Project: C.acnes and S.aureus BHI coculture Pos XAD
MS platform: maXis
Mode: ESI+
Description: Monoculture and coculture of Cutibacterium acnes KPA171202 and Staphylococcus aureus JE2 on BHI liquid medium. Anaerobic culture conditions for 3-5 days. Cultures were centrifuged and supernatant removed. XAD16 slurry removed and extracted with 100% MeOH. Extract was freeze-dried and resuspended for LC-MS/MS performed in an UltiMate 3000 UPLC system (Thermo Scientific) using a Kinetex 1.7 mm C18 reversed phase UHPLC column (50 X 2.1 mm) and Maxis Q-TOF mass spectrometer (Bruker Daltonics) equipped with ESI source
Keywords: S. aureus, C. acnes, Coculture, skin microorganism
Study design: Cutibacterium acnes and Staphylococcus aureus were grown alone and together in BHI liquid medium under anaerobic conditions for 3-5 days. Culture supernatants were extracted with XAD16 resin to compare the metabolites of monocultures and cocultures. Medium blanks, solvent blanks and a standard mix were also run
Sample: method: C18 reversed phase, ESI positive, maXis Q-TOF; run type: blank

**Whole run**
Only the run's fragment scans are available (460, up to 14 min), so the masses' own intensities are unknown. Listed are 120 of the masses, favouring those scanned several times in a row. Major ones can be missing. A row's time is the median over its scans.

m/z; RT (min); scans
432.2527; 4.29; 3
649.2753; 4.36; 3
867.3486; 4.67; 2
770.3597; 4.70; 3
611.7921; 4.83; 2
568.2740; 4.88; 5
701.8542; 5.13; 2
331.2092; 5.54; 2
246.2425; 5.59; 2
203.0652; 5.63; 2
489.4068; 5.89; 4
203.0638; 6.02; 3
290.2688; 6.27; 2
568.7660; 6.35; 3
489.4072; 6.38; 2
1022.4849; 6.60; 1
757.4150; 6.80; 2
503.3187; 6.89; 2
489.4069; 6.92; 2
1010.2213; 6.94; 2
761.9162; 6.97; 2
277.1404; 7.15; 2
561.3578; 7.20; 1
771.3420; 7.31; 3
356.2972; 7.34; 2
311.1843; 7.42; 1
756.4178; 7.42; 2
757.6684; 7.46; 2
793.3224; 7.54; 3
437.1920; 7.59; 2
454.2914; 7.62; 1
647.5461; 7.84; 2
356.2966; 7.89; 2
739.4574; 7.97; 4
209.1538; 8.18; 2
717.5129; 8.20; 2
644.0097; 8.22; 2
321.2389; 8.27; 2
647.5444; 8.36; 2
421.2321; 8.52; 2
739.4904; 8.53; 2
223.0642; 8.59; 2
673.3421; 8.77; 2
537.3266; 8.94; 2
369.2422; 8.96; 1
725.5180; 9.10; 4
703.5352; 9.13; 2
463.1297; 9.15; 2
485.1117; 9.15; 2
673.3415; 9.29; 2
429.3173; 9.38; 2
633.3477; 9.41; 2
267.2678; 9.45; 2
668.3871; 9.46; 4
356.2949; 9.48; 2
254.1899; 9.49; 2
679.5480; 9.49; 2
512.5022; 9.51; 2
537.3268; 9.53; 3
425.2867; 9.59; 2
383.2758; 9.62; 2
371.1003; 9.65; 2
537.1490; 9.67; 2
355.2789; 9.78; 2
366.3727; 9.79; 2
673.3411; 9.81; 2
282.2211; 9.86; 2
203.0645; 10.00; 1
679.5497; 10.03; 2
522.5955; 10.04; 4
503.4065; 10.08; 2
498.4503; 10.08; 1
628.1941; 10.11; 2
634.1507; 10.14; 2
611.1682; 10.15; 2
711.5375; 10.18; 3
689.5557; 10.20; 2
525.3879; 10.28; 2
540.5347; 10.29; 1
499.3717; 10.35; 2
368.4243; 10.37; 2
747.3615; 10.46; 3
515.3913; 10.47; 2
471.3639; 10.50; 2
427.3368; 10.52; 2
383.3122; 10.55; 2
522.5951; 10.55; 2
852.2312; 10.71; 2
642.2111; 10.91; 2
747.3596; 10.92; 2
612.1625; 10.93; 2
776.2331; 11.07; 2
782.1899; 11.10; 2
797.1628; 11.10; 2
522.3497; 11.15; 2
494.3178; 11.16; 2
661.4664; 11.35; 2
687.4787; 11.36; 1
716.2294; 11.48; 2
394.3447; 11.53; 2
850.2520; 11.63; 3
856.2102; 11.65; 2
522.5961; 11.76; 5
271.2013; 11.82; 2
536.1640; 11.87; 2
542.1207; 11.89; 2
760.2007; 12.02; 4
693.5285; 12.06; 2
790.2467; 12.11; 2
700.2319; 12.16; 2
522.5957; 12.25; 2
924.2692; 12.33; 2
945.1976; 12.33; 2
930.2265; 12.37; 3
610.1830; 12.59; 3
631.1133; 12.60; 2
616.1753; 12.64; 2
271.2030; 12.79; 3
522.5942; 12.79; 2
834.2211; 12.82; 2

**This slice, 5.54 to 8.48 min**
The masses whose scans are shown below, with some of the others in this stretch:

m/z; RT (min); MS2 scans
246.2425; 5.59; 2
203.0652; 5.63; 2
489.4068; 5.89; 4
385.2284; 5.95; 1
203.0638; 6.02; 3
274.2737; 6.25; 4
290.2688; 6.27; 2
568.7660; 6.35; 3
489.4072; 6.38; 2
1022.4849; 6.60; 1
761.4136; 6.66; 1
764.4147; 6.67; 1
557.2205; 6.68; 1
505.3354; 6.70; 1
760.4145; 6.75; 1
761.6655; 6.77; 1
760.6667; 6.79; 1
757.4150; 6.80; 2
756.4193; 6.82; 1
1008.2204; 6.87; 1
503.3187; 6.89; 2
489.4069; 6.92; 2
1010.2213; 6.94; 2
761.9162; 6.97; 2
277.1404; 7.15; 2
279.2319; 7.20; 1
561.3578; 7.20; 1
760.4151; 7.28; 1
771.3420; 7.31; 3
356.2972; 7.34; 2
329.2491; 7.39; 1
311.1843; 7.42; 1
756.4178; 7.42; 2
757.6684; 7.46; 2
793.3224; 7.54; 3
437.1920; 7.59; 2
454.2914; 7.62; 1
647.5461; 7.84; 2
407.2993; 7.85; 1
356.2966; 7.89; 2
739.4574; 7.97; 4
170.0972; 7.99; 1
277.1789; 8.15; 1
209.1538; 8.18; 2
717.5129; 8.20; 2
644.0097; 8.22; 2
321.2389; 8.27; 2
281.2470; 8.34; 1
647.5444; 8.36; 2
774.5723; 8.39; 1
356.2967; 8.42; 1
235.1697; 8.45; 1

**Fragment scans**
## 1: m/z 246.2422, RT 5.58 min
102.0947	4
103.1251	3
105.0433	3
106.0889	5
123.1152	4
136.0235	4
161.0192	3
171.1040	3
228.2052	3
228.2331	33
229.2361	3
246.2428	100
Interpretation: The ion is C14H32NO2+. This scan alone may not settle the call.

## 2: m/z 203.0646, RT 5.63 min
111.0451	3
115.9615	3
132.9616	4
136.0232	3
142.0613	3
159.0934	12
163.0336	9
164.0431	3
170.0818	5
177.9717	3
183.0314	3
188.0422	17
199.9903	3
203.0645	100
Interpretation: Ion formula probably C11H11N2S+. The call may need more than this one scan.

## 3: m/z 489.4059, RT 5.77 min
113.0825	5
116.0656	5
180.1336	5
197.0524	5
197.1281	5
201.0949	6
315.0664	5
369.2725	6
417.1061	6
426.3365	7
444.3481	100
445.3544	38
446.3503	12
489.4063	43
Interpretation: Formula candidates: C30H53N2O3+, score 0.08. Precursor loses C2H7N to 444.3481.

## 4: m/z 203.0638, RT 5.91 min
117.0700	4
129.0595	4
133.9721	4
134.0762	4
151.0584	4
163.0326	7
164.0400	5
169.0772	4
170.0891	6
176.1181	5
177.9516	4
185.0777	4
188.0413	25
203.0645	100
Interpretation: Ion formula probably C11H11N2S+. The call may need more than this one scan.

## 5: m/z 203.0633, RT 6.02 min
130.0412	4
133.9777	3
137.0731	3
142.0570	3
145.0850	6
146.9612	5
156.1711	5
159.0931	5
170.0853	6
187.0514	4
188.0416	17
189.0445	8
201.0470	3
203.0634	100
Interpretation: Ion formula probably C11H11N2S+.

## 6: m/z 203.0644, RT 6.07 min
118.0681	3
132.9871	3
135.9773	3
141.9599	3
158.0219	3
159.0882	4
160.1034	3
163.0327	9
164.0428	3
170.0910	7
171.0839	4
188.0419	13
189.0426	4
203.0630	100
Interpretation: Ion formula probably C11H11N2S+. The call may need more than this one scan.

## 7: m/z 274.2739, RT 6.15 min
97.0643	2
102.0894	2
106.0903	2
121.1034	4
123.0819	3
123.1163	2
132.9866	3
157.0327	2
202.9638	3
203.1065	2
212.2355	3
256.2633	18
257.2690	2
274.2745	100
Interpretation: Fragments: 256.2633 C16H34NO+, 212.2355 C14H30N+, 123.1163 C9H15+, 97.0643 C6H9O+. C16H36NO2+; most likely C16H35NO2 as [M+H]+. No structure assigned.

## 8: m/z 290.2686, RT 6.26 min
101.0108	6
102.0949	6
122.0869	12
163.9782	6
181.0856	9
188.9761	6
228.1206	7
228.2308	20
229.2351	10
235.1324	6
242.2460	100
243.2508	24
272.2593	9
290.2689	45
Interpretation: C16H36NO3+; most likely C16H35NO3 as [M+H]+. No structure assigned. (p = 0.80)

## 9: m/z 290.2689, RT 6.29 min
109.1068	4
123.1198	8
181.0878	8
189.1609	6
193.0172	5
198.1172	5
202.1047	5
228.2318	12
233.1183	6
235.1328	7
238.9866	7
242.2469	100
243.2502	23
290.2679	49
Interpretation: Fragment formulas: 242.2469 C15H32NO+, 228.2318 C14H30NO+. Ion formula probably C16H36NO3+. (p = 0.86)

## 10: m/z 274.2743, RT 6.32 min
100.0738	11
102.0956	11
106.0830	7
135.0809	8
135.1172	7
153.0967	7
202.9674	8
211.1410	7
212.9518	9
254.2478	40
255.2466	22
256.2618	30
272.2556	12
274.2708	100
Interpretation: Unknown.

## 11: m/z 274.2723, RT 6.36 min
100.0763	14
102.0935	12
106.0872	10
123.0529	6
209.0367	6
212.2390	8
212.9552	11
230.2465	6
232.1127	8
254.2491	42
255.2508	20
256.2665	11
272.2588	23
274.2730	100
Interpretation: The ion is C16H36NO2+. This scan alone may not settle the call.

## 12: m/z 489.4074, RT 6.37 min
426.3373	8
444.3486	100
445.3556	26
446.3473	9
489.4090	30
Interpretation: Formula candidates: C27H57N2O3S+, score 0.09. Precursor loses C2H7N to 444.3486.

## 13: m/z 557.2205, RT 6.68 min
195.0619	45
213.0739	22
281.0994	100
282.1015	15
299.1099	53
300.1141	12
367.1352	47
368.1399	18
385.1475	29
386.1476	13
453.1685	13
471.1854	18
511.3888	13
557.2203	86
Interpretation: Likely CC(O)CC(=O)OC(C)CC(=O)OC(C)CC(=O)OC(C)CC(=O)OC(C)CC(=O)OC(C)CC(=O)O (C24H38O13, [M+Na]+). (p = 0.76). Likely class: Carboxylic acids and derivatives.
Possible structures for C24H38O13 [M+Na]+ (probability):
  CC(O)CC(=O)OC(C)CC(=O)OC(C)CC(=O)OC(C)CC(=O)OC(C)CC(=O)OC(C)CC(=O)O: 0.76
  something else: 0.24

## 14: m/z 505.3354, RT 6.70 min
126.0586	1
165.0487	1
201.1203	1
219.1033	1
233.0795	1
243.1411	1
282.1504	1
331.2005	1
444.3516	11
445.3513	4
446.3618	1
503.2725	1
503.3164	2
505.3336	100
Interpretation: Unassigned.

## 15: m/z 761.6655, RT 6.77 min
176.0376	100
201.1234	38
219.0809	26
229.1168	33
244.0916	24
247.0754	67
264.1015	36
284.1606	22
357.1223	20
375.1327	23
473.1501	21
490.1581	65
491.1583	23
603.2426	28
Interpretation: No confident match or formula.

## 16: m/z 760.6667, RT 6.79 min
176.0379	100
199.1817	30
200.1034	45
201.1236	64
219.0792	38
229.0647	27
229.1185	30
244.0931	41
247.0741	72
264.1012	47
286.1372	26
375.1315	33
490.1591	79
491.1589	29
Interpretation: No annotation.

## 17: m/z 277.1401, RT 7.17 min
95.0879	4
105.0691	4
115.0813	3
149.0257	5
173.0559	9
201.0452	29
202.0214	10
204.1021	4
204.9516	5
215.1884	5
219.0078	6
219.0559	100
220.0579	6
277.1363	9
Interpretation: Ion formula probably C14H22NaO4+. Another ion of the same compound would help confirm this. Much of the strong signal is not assigned to this ion.

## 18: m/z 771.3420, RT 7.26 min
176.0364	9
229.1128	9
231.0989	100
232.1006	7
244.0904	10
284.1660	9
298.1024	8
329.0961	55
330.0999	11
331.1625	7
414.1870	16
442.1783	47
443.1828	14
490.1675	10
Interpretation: Unknown.

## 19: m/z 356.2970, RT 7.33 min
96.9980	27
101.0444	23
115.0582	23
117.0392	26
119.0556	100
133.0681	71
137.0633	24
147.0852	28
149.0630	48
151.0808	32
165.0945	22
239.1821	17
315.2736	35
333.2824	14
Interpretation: No confident match or formula.

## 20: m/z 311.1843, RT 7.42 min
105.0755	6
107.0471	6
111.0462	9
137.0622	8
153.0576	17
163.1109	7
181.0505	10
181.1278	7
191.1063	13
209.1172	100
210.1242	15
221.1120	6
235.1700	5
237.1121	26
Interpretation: Ion formula probably C17H27O5+. The call may need more than this one scan. (p = 0.69)

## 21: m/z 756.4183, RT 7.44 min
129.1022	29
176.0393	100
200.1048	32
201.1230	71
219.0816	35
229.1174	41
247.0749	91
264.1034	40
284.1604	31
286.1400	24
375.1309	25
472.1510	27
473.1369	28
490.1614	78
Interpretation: Fragments with one fitting formula: 129.1022 C6H13N2O+.

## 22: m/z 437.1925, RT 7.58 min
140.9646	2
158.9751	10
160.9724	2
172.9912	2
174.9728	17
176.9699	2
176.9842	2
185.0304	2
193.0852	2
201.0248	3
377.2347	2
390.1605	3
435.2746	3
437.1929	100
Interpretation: Ion formula probably C24H30NaO6+. Another ion of the same compound would help confirm this.

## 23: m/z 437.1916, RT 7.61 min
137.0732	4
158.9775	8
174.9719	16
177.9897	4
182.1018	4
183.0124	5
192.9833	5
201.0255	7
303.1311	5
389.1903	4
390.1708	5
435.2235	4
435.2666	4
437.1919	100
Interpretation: Ion formula probably C24H30NaO6+. Another ion of the same compound would help confirm this.

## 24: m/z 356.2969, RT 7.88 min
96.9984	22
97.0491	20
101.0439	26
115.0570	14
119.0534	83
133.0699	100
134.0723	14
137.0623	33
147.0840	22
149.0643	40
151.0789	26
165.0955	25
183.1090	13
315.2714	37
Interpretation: Not annotated.

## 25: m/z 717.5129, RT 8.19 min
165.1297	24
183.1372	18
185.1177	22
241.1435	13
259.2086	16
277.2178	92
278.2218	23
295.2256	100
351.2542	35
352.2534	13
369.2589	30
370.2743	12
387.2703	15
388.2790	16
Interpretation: No confident match or formula.

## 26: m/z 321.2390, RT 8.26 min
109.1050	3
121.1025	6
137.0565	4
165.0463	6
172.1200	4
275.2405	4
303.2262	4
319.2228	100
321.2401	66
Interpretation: Ion formula probably C18H34NaO3+. The call may need more than this one scan.

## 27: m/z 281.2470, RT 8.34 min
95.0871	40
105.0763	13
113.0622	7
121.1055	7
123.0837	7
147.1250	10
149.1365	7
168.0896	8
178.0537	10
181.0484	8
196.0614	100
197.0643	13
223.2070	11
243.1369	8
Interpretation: Ion formula probably C18H33O2+. Much of the strong signal is not assigned to this ion.

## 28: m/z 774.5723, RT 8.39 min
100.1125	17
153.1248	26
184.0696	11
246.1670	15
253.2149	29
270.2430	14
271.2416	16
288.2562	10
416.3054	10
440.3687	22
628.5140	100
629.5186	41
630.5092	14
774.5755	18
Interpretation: Fragments: 628.5140 C36H70NO7+, 253.2149 C16H29O2+, 100.1125 C6H14N+. Ion formula probably C42H80NO11+. (p = 0.59).
Possible structures for C42H79NO11 [M+H]+ (probability):
  Rhizoleucinoside, CCCCCCCC(CC(=O)NC(CO)CC(C)C)OC(=O)CC(CCCCCCC)OC(=O)CC(CCCCCCC)OC1OC(C)C(O)C(O)C1O: 0.38
  something else: 0.62

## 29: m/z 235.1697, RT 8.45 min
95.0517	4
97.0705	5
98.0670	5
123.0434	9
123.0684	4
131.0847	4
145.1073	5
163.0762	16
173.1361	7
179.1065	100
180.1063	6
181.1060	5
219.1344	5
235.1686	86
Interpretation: C15H23O2+; most likely C15H22O2 as [M+H]+. No structure assigned. This scan alone may not settle the call. (p = 0.91)

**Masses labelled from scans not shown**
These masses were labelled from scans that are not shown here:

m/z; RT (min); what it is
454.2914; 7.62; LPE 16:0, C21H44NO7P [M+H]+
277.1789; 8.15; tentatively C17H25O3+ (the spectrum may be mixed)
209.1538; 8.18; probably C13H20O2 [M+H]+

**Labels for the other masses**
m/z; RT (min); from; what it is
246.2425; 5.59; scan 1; probably C14H32NO2+
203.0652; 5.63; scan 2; tentatively C11H11N2S+
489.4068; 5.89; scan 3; unknown
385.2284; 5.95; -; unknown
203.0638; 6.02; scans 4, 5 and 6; tentatively C11H11N2S+
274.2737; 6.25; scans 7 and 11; probably C16H35NO2 [M+H]+
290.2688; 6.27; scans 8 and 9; probably C16H35NO3 [M+H]+
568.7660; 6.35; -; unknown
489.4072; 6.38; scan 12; unknown
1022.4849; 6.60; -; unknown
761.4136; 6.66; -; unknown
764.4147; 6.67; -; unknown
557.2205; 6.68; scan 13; likely CC(O)CC(=O)OC(C)CC(=O)OC(C)CC(=O)OC(C)CC(=O)OC(C)CC(=O)OC(C)CC(=O)O, C24H38O13 [M+Na]+, usually a lab contaminant
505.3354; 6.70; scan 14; unknown
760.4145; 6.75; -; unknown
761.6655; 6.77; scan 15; unknown
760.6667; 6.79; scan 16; unknown
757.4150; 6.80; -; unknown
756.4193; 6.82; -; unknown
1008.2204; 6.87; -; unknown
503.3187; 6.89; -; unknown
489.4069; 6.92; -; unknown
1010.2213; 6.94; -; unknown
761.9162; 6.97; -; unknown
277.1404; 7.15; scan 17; tentatively C14H22NaO4+ (the spectrum may be mixed)
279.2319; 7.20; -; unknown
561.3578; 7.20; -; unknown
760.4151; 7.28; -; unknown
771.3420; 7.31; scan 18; unknown
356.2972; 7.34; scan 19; unknown
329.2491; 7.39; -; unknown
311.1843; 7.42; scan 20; tentatively C17H27O5+
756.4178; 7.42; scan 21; unknown
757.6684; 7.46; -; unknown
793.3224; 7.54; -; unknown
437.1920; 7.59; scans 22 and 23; tentatively C24H30NaO6+
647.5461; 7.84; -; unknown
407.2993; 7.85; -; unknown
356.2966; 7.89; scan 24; unknown
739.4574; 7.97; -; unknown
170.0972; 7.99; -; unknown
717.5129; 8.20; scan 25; unknown
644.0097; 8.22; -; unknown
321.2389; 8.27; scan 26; tentatively C18H34NaO3+
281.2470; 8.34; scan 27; tentatively C18H33O2+ (the spectrum may be mixed)
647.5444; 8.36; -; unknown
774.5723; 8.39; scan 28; tentatively C42H80NO11+
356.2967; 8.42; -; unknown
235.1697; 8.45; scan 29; probably C15H22O2 [M+H]+